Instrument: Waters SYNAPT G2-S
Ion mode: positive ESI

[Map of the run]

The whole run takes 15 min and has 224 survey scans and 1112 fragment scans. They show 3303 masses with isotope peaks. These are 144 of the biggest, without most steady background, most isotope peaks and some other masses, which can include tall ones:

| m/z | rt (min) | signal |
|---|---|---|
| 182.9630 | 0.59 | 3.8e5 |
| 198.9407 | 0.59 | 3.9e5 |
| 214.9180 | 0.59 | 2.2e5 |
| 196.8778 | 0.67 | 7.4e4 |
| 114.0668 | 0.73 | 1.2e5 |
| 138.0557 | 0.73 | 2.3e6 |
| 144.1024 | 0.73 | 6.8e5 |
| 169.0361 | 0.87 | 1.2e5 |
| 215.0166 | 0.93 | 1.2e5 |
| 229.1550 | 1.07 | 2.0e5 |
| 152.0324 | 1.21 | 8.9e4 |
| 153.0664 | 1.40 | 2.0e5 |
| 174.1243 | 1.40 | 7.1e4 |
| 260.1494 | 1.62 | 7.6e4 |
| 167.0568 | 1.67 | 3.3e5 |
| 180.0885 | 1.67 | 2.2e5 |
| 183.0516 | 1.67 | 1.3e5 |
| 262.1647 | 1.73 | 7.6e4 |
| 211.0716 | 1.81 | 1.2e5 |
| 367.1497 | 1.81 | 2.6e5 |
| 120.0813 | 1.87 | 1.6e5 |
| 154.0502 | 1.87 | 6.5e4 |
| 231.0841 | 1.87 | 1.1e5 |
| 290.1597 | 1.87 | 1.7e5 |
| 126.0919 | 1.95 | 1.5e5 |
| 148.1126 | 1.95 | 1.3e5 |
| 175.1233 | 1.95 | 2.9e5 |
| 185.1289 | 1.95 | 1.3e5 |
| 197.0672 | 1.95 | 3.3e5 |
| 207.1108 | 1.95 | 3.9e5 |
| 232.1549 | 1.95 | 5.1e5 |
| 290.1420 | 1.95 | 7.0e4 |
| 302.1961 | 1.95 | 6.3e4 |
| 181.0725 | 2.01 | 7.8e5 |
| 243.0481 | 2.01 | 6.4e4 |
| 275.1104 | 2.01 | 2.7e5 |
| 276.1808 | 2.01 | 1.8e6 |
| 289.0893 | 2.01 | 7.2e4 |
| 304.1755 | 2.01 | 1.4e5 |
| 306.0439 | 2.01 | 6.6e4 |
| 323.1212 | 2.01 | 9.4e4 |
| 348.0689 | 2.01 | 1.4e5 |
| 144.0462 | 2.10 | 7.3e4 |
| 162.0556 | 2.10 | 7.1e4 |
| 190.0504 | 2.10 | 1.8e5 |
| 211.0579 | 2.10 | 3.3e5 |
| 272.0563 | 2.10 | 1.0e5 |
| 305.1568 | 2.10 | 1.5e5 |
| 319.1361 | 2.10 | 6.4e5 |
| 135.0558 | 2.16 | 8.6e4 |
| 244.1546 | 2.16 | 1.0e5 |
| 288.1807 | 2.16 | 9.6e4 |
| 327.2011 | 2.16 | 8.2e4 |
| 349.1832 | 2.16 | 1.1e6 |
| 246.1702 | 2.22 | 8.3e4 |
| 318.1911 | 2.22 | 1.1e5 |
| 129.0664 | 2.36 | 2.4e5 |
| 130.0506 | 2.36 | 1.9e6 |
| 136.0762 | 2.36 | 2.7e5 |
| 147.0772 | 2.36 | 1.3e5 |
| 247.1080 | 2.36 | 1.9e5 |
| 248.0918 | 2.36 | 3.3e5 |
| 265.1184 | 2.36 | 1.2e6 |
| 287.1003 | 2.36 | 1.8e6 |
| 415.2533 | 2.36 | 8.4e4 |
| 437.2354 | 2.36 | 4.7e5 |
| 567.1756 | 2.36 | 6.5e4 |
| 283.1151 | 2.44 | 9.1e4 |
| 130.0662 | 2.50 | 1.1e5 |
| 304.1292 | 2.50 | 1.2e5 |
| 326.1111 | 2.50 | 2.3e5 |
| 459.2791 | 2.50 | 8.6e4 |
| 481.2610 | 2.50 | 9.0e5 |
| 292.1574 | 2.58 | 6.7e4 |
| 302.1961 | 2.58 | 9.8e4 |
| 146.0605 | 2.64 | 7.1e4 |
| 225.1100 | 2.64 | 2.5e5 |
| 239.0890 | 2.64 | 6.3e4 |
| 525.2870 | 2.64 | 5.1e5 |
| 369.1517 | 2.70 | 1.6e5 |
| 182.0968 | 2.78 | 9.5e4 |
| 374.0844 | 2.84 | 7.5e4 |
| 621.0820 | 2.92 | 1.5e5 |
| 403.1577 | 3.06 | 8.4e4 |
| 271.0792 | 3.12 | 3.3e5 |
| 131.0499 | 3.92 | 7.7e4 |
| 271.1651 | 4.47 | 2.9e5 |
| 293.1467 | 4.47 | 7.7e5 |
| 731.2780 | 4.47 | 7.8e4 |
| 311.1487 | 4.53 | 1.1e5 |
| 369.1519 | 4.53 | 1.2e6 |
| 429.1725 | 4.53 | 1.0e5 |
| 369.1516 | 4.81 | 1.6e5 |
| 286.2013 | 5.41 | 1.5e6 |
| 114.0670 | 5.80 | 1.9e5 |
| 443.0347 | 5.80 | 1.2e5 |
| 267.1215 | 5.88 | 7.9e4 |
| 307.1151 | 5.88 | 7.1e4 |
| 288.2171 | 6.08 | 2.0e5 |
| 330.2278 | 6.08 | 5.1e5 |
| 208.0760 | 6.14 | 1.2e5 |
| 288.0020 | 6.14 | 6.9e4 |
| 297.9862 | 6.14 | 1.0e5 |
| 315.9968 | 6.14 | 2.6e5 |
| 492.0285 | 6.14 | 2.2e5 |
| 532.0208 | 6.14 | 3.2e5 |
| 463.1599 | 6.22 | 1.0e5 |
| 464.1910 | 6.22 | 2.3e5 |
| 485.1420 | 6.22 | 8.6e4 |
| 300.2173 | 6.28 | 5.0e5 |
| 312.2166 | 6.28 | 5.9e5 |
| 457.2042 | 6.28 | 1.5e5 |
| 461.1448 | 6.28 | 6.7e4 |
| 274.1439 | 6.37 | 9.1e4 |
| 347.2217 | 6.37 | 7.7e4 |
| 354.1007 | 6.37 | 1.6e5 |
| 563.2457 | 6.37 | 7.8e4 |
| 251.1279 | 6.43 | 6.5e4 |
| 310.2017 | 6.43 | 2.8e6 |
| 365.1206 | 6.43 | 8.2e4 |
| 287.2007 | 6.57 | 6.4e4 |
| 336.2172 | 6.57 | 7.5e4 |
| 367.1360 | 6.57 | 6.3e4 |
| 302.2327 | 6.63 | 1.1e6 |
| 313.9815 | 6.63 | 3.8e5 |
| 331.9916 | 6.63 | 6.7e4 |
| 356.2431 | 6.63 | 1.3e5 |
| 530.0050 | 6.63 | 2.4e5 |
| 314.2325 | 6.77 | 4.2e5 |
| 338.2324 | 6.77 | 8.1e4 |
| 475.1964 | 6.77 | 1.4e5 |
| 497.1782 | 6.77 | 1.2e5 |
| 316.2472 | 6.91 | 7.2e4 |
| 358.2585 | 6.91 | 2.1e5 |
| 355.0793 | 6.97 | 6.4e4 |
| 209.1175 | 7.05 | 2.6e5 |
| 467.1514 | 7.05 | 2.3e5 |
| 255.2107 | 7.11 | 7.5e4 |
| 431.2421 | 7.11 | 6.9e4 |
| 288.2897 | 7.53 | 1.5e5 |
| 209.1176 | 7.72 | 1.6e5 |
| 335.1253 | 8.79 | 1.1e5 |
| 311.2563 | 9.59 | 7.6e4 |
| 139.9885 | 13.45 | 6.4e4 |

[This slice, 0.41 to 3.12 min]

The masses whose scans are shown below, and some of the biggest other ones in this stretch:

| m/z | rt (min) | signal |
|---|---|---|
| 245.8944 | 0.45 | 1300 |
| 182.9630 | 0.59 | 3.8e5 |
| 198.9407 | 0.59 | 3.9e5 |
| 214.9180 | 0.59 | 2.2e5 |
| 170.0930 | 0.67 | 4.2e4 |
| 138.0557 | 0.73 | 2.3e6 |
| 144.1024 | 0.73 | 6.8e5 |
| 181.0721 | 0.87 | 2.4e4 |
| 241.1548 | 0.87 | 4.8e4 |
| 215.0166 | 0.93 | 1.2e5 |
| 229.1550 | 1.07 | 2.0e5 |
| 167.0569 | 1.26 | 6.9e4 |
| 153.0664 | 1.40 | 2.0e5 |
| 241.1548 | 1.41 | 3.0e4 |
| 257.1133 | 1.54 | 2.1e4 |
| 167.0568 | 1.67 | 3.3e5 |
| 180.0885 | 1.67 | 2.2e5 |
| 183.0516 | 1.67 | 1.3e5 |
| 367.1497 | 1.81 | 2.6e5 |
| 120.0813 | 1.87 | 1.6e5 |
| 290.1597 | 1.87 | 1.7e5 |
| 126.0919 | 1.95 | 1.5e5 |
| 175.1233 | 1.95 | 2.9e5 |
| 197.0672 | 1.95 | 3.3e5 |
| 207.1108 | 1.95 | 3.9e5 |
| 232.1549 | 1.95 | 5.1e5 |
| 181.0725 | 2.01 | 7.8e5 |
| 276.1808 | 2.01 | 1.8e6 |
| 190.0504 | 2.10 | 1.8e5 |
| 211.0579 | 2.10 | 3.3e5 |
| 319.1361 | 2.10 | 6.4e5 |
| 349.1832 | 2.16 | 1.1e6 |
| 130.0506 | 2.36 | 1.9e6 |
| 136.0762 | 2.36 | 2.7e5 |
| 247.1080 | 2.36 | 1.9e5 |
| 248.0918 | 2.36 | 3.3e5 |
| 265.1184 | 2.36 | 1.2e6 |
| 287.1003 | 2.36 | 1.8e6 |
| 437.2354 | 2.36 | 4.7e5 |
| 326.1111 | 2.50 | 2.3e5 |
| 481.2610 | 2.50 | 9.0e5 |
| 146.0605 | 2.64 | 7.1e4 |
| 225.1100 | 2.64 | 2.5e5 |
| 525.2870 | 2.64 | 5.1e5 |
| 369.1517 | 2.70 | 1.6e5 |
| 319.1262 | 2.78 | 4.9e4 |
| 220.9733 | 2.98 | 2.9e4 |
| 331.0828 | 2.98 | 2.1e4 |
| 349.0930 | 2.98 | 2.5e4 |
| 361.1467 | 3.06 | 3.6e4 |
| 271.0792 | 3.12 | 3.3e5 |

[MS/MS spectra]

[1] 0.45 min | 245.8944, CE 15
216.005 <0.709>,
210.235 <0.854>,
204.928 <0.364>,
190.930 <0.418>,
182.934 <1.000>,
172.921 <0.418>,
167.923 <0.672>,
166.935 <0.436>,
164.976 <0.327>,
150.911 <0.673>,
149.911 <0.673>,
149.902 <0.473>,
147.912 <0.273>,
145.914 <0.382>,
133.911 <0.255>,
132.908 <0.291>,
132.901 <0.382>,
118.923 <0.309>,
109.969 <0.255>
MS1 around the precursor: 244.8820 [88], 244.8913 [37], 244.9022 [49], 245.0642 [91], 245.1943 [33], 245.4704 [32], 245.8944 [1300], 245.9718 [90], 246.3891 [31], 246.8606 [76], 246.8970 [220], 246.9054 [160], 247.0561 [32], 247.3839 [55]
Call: Likely inorganic or metal-containing ion. A better scan would help confirm this. Confidence 0.78.

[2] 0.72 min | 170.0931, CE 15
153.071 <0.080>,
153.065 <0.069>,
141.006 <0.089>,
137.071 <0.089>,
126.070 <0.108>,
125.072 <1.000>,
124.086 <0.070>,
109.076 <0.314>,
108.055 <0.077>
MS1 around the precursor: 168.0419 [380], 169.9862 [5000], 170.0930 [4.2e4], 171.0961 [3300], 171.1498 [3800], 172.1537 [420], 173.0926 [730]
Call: Likely formula C7H11N3O2 ([M+H]+, ion C7H12N3O2+). Confidence 0.97.
Peak formulas, by exact mass:
- 108.055 C5H6N3+ (loss of C2H6O2)
- 109.076 C6H9N2+ (loss of CH3NO2)
- 124.086 C6H10N3+ (loss of CH2O2)
- 125.072 C6H9N2O+ (loss of CH3NO)
Possible structures (probability):
- 1-Methyl-L-histidine, Cn1cnc(CC(N)C(=O)O)c1 as [M+H]+, p=25%
- 3-methylhistidine, C[n+]1c[nH]cc1CC(N)C(=O)O as [M+H]+, p=3%
- none of these, p=72%

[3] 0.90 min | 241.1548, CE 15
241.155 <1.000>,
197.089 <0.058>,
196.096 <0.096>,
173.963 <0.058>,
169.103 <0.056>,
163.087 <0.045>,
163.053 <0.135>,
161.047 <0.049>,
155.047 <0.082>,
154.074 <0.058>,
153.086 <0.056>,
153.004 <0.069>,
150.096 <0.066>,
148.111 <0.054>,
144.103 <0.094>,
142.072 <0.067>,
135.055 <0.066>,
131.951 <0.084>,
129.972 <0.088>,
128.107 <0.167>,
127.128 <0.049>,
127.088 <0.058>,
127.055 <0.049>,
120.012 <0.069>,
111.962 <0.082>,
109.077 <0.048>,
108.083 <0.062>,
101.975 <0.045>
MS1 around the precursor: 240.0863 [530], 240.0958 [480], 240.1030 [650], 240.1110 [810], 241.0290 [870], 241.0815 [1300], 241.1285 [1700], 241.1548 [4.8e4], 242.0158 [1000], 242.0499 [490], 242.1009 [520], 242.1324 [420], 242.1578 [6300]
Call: Ion formula C12H21N2O3+; adduct and structure open. A better scan would help confirm this.

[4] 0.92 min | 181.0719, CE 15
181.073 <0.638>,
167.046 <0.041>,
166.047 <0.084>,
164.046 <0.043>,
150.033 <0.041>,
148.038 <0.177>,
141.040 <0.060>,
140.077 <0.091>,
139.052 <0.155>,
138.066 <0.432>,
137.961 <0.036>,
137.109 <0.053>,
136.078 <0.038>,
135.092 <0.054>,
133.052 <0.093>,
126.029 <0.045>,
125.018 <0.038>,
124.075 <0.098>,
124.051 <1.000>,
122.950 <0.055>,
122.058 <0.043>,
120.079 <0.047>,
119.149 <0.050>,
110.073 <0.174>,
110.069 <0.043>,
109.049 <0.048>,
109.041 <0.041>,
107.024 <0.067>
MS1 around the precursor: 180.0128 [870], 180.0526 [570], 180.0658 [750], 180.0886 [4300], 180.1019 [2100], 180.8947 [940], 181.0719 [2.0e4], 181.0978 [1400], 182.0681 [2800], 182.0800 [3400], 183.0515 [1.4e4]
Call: Likely formula C7H8N4O2 ([M+H]+, ion C7H9N4O2+). Confidence 0.92.
Peak formulas, by exact mass:
- 107.024 C5H3N2O+ (loss of C2H6N2O)
- 109.041 C5H5N2O+ (loss of C2H4N2O)
- 124.051 C5H6N3O+ (loss of C2H3NO)
- 126.029 C4H4N3O2+ (loss of C3H5N)
- 133.052 C6H5N4+ (loss of CH4O2)
- 138.066 C6H8N3O+ (loss of HNCO)
- 139.052 C6H7N2O2+ (loss of CH2N2)
- 141.040 C4H5N4O2+ (loss of C3H4)
- 164.046 C7H6N3O2+ (loss of NH3)
- 181.073 C7H9N4O2+ precursor
Possible structures for C7H8N4O2 [M+H]+ (probability):
- Theophylline, Cn1c(=O)c2[nH]cnc2n(C)c1=O, p=9%
- Paraxanthine, Cn1c(O)nc2ncn(C)c2c1=O, p=6%
- Theobromine, Cn1cnc2c1c(=O)[nH]c(=O)n2C, p=5%
- none of these, p=80%

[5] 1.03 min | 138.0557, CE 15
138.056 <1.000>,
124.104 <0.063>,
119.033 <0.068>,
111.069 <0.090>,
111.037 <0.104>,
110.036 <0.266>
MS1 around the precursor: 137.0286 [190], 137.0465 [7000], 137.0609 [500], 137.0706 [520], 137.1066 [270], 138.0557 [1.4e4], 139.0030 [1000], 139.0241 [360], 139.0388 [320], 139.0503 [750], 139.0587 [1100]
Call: Ion formula probably C7H8NO2+. A better scan would help confirm this.

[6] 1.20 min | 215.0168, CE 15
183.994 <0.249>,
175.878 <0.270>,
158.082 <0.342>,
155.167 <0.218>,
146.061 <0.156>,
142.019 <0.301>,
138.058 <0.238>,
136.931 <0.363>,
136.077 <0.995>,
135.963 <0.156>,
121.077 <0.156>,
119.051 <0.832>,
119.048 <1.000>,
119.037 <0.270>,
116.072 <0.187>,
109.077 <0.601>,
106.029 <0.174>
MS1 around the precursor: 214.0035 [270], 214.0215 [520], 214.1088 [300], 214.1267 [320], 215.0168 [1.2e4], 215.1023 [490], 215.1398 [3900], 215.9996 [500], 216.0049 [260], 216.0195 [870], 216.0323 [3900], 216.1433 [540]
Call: Unknown.

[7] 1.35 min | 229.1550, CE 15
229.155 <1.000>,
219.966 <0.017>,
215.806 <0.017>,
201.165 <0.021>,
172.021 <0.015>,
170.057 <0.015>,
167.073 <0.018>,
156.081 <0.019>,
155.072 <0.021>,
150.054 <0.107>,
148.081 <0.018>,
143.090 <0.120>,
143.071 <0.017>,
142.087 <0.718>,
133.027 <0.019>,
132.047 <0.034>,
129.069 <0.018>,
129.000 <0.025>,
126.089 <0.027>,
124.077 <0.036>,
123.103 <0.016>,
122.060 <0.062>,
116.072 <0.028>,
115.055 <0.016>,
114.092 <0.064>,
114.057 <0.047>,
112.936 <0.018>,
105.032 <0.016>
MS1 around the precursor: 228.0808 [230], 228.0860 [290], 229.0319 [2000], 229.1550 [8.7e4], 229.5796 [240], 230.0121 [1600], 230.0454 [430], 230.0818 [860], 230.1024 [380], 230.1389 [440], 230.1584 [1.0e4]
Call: Tentatively Tmap, CC(C(=O)N1CCCC1C(=O)[O-])[N+](C)(C)C (C11H21N2O3, [M]+). A better scan would help confirm this. Confidence 0.63.
Peak formulas, by exact mass:
- 114.092 C6H12NO+
- 122.060 C7H8NO+
- 124.077 C7H10NO+
- 142.087 C7H12NO2+ (loss of C4H9NO)
- 229.155 C11H21N2O3+ precursor
Possible structures for C11H20N2O3 [M]+ (probability):
- Tmap, CC(C(=O)N1CCCC1C(=O)[O-])[N+](C)(C)C, p=63%
- none of these, p=37%

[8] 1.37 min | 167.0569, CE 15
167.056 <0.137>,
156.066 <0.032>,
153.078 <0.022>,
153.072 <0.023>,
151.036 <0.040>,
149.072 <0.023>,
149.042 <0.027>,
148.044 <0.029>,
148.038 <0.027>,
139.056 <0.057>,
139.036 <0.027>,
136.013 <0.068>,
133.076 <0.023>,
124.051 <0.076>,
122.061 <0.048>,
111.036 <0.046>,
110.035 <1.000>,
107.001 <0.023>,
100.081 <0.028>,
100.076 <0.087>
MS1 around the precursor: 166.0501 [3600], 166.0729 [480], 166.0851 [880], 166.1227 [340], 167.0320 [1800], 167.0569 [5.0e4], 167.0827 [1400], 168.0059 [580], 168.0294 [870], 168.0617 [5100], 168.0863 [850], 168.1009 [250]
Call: Tentatively 1-Methylxanthine, Cn1c(=O)[nH]c2nc[nH]c2c1=O (C6H6N4O2, [M+H]+). Confidence 0.66.
Peak formulas, by exact mass:
- 110.035 C4H4N3O+ (loss of C2H3NO)
- 124.051 C5H6N3O+ (loss of HNCO)
- 167.056 C6H7N4O2+ precursor
Possible structures for C6H6N4O2 [M+H]+ (probability):
- 1-Methylxanthine, Cn1c(=O)[nH]c2nc[nH]c2c1=O, p=66%
- 3-imino-5-methylpyrrolo[3,4-c]pyrazole-4,6-diol, Cn1c(O)c2c(c1O)C(=N)N=N2, p=6%
- none of these, p=28%

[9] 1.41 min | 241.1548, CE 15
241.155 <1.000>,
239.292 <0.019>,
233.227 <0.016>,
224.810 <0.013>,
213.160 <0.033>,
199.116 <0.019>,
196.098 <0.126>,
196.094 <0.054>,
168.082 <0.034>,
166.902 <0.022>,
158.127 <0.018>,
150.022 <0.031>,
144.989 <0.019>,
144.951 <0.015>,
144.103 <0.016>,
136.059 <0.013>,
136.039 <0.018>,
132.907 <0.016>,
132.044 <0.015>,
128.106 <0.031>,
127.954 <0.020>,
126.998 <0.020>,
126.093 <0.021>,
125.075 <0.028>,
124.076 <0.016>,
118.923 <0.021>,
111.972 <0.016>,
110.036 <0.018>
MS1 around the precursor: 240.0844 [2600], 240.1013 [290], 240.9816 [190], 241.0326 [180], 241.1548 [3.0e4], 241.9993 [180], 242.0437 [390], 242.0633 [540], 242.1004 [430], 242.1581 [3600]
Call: Ion formula probably C12H21N2O3+. A better scan would help confirm this.

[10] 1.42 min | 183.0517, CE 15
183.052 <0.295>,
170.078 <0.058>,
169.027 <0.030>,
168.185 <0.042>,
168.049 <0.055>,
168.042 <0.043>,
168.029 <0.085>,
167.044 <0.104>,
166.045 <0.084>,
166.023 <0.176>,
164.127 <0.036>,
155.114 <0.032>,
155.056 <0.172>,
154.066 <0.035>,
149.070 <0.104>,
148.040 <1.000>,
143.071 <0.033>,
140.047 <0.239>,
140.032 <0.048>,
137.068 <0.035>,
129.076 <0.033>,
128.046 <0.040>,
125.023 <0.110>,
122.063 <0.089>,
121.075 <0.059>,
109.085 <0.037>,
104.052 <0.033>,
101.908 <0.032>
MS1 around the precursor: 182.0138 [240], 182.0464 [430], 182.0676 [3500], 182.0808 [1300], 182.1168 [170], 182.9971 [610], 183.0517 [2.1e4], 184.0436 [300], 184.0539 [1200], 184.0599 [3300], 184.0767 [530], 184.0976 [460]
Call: Ion formula C6H7N4O3+; adduct and structure open. A better scan would help confirm this. Much of the strong signal is not assigned to this ion.

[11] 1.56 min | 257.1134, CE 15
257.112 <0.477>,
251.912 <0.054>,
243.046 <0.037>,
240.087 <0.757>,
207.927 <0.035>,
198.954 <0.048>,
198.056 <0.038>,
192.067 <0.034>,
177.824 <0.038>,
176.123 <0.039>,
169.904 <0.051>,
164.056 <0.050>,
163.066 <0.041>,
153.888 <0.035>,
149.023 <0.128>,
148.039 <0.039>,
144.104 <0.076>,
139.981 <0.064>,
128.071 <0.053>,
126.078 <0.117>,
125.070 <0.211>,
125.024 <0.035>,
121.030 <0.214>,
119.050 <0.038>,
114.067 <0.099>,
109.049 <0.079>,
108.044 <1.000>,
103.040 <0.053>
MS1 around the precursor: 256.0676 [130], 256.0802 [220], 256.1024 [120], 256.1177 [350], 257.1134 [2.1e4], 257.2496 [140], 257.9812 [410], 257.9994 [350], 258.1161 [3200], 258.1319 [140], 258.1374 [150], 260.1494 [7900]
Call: Ion formula probably C11H17N2O5+. Confidence 0.63.
Peak formulas, by exact mass:
- 103.040 C4H7O3+
- 108.044 C6H6NO+
- 121.030 C7H5O2+
- 125.070 C6H9N2O+
- 128.071 C6H10NO2+
- 149.023 C8H5O3+
- 164.056 C5H10NO5+ (loss of C6H7N)
- 240.087 C11H14NO5+ (loss of NH3)
- 257.112 C11H17N2O5+ precursor
Possible structures for C11H16N2O5 [M+H]+ (probability):
- 1-(beta-Ribofuranosyl)-1,4-dihydronicotinamide, NC(=O)C1=CN(C2OC(CO)C(O)C2O)C=CC1, p=45%
- NC(=O)C1=CN(C2OC(CO)C(O)C2O)CC=C1, p=4%
- NC(=O)C1=CC=CN(C2OC(CO)C(O)C2O)C1, p=4%
- none of these, p=47%

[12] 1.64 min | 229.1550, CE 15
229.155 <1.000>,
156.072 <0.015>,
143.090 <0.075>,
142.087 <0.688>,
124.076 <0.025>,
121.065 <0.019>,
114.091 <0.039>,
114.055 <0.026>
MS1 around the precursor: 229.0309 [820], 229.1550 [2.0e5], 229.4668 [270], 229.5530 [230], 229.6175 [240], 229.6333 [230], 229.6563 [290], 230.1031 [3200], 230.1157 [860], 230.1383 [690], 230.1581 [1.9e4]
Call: Tentatively Tmap, CC(C(=O)N1CCCC1C(=O)[O-])[N+](C)(C)C (C11H21N2O3, [M]+). Confidence 0.66.
Peak formulas, by exact mass:
- 114.091 C6H12NO+
- 142.087 C7H12NO2+ (loss of C4H9NO)
- 229.155 C11H21N2O3+ precursor
Possible structures (probability):
- Tmap, CC(C(=O)N1CCCC1C(=O)[O-])[N+](C)(C)C as [M]+, p=66%
- C[N+](C)(C)CCC(=O)N1CCCC1C(=O)O as [M]+ (in silico), p=3%
- none of these, p=31%

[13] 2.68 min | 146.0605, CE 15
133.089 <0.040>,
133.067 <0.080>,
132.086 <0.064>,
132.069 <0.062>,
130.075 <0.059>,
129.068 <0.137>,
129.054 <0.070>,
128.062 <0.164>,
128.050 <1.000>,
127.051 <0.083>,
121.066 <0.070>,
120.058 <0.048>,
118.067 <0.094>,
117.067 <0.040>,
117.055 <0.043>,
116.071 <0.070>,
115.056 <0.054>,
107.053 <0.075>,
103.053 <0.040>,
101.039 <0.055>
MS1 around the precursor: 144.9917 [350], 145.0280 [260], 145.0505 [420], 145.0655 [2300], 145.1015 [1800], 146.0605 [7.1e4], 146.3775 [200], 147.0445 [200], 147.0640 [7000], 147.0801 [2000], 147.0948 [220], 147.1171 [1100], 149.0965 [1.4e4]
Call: Ion formula C9H8NO+; adduct and structure open. Confidence 0.97.
Peak formulas, by exact mass:
- 101.039 C8H5+ (loss of CH3NO)
- 103.053 C8H7+ (loss of HNCO)
- 118.067 C8H8N+ (loss of CO)
- 128.050 C9H6N+ (loss of H2O)

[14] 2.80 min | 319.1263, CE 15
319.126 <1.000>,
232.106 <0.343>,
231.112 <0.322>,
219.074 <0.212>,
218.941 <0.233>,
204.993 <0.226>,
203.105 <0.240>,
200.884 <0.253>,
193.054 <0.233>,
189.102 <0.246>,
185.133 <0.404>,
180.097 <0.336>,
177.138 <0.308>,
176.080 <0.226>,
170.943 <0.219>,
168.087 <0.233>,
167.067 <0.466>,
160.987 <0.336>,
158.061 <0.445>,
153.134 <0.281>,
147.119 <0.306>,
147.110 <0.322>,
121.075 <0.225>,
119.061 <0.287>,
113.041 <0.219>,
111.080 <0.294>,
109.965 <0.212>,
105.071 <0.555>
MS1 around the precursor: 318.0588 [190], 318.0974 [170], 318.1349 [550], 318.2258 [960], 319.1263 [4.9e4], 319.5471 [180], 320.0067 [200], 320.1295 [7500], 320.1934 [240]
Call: Ion formula C14H20N2NaO5+; adduct and structure open. A better scan would help confirm this.

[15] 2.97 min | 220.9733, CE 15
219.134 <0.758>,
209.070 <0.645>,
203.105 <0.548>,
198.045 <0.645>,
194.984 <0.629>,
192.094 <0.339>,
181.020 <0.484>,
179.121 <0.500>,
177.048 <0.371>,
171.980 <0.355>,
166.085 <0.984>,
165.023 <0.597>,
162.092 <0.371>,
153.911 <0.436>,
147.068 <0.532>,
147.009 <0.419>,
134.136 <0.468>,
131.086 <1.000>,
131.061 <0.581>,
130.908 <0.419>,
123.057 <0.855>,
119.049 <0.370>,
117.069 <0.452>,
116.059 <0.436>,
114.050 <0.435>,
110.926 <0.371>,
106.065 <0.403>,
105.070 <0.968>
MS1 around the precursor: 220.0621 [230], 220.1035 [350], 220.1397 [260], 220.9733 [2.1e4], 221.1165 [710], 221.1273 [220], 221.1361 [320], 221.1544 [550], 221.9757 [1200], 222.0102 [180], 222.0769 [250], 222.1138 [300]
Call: No annotation.

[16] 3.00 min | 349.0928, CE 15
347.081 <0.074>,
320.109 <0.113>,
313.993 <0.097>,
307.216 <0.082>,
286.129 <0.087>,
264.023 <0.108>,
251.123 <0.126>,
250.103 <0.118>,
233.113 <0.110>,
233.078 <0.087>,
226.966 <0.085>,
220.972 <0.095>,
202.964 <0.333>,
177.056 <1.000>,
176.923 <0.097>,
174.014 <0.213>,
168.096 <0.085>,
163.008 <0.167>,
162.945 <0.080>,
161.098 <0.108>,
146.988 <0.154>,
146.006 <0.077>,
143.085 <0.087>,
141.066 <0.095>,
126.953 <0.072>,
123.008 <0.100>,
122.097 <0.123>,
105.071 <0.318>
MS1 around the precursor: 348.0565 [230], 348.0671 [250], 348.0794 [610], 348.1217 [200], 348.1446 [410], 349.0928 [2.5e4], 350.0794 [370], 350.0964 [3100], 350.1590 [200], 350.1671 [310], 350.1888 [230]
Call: Small ions: 122.097 C8H12N+.

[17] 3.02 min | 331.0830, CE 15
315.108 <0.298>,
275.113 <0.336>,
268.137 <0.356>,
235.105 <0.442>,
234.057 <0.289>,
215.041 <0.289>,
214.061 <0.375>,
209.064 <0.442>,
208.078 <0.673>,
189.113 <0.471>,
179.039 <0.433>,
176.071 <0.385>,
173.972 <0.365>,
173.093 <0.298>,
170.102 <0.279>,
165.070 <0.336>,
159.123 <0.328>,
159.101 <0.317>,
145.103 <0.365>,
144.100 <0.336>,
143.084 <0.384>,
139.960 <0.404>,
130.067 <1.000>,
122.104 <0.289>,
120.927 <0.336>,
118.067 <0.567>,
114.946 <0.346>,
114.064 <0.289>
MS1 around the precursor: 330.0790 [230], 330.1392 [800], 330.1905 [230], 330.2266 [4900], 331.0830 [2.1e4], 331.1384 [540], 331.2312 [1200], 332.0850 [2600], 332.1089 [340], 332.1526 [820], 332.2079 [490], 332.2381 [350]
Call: Small ions: 170.102 C6H12N5O+.

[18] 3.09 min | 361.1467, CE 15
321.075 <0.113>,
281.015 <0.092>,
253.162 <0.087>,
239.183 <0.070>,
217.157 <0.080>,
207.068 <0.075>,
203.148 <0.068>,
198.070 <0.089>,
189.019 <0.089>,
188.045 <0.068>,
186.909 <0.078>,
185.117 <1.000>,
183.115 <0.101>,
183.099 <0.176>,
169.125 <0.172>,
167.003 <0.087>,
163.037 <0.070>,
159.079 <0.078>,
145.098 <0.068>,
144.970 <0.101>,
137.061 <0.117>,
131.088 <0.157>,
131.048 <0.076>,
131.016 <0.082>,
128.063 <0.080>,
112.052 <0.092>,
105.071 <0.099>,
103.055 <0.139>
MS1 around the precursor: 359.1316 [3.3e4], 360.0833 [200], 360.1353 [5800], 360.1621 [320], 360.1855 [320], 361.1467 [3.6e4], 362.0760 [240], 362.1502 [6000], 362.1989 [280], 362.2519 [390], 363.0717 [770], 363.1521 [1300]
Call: Mass differences fit C6H8O6 to 185.117. Small ions: 105.071 C8H9+, 103.055 C8H7+.

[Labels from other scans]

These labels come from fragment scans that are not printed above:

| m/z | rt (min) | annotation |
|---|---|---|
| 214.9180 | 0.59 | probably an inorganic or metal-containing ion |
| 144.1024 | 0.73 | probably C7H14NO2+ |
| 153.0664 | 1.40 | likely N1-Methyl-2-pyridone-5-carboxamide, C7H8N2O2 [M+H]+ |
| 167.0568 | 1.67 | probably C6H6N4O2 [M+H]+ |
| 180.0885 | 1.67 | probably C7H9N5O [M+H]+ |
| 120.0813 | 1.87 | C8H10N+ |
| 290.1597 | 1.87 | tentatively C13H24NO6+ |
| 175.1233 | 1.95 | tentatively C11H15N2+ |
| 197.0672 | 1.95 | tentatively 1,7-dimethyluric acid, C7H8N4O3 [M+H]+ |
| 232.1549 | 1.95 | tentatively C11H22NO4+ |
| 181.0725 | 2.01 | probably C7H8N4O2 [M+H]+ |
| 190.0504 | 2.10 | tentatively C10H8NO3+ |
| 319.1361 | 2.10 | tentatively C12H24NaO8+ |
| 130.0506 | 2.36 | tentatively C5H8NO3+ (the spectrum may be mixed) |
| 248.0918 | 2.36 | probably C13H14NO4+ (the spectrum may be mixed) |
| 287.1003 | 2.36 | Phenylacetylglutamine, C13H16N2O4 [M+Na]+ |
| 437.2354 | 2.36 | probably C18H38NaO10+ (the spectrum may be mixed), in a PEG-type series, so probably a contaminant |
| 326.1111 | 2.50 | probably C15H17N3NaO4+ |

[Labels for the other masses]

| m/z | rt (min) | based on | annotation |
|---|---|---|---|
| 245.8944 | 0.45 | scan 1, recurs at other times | probably an inorganic or metal-containing ion (perhaps background, or a peak's tail) |
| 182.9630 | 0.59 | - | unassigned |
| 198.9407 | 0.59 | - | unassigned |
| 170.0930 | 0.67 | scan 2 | probably C7H11N3O2 [M+H]+ |
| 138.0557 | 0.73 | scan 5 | tentatively C7H8NO2+ |
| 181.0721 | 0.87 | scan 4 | probably C7H8N4O2 [M+H]+ |
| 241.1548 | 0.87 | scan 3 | probably C12H21N2O3+ |
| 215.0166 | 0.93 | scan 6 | unassigned |
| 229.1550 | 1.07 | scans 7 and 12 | tentatively Tmap, C11H21N2O3 [M]+ |
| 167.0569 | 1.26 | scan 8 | tentatively 1-Methylxanthine, C6H6N4O2 [M+H]+ |
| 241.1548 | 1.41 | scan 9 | tentatively C12H21N2O3+ |
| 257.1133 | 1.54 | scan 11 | tentatively C11H17N2O5+ |
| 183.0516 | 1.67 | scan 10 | probably C6H7N4O3+ (the spectrum may be mixed) |
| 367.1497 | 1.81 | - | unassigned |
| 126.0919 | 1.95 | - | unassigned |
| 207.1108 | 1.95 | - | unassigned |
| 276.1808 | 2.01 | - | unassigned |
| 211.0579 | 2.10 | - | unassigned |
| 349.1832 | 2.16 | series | likely an ethoxylated polymer, in a series with steps of C2H4O |
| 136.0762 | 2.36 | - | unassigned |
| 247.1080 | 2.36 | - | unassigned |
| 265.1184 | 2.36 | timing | probably [M+H]+ of the molecule that gives 287.1003 (Phenylacetylglutamine) |
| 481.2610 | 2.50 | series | likely an ethoxylated polymer, in a series with steps of C2H4O |
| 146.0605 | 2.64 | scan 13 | C9H8NO+ |
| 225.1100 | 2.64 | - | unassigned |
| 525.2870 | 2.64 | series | likely an ethoxylated polymer, in a series with steps of C2H4O |
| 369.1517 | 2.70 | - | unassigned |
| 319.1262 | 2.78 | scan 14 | probably C14H20N2NaO5+ |
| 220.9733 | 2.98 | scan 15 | unassigned |
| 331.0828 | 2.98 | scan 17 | unassigned |
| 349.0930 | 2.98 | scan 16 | unassigned |
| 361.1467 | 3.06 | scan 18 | unassigned |
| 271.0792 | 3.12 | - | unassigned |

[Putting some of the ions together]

- At 2.36 min, 2 masses probably come from one molecule, Phenylacetylglutamine (C13H16N2O4): 287.1003 [M+Na]+ and 265.1184 [M+H]+.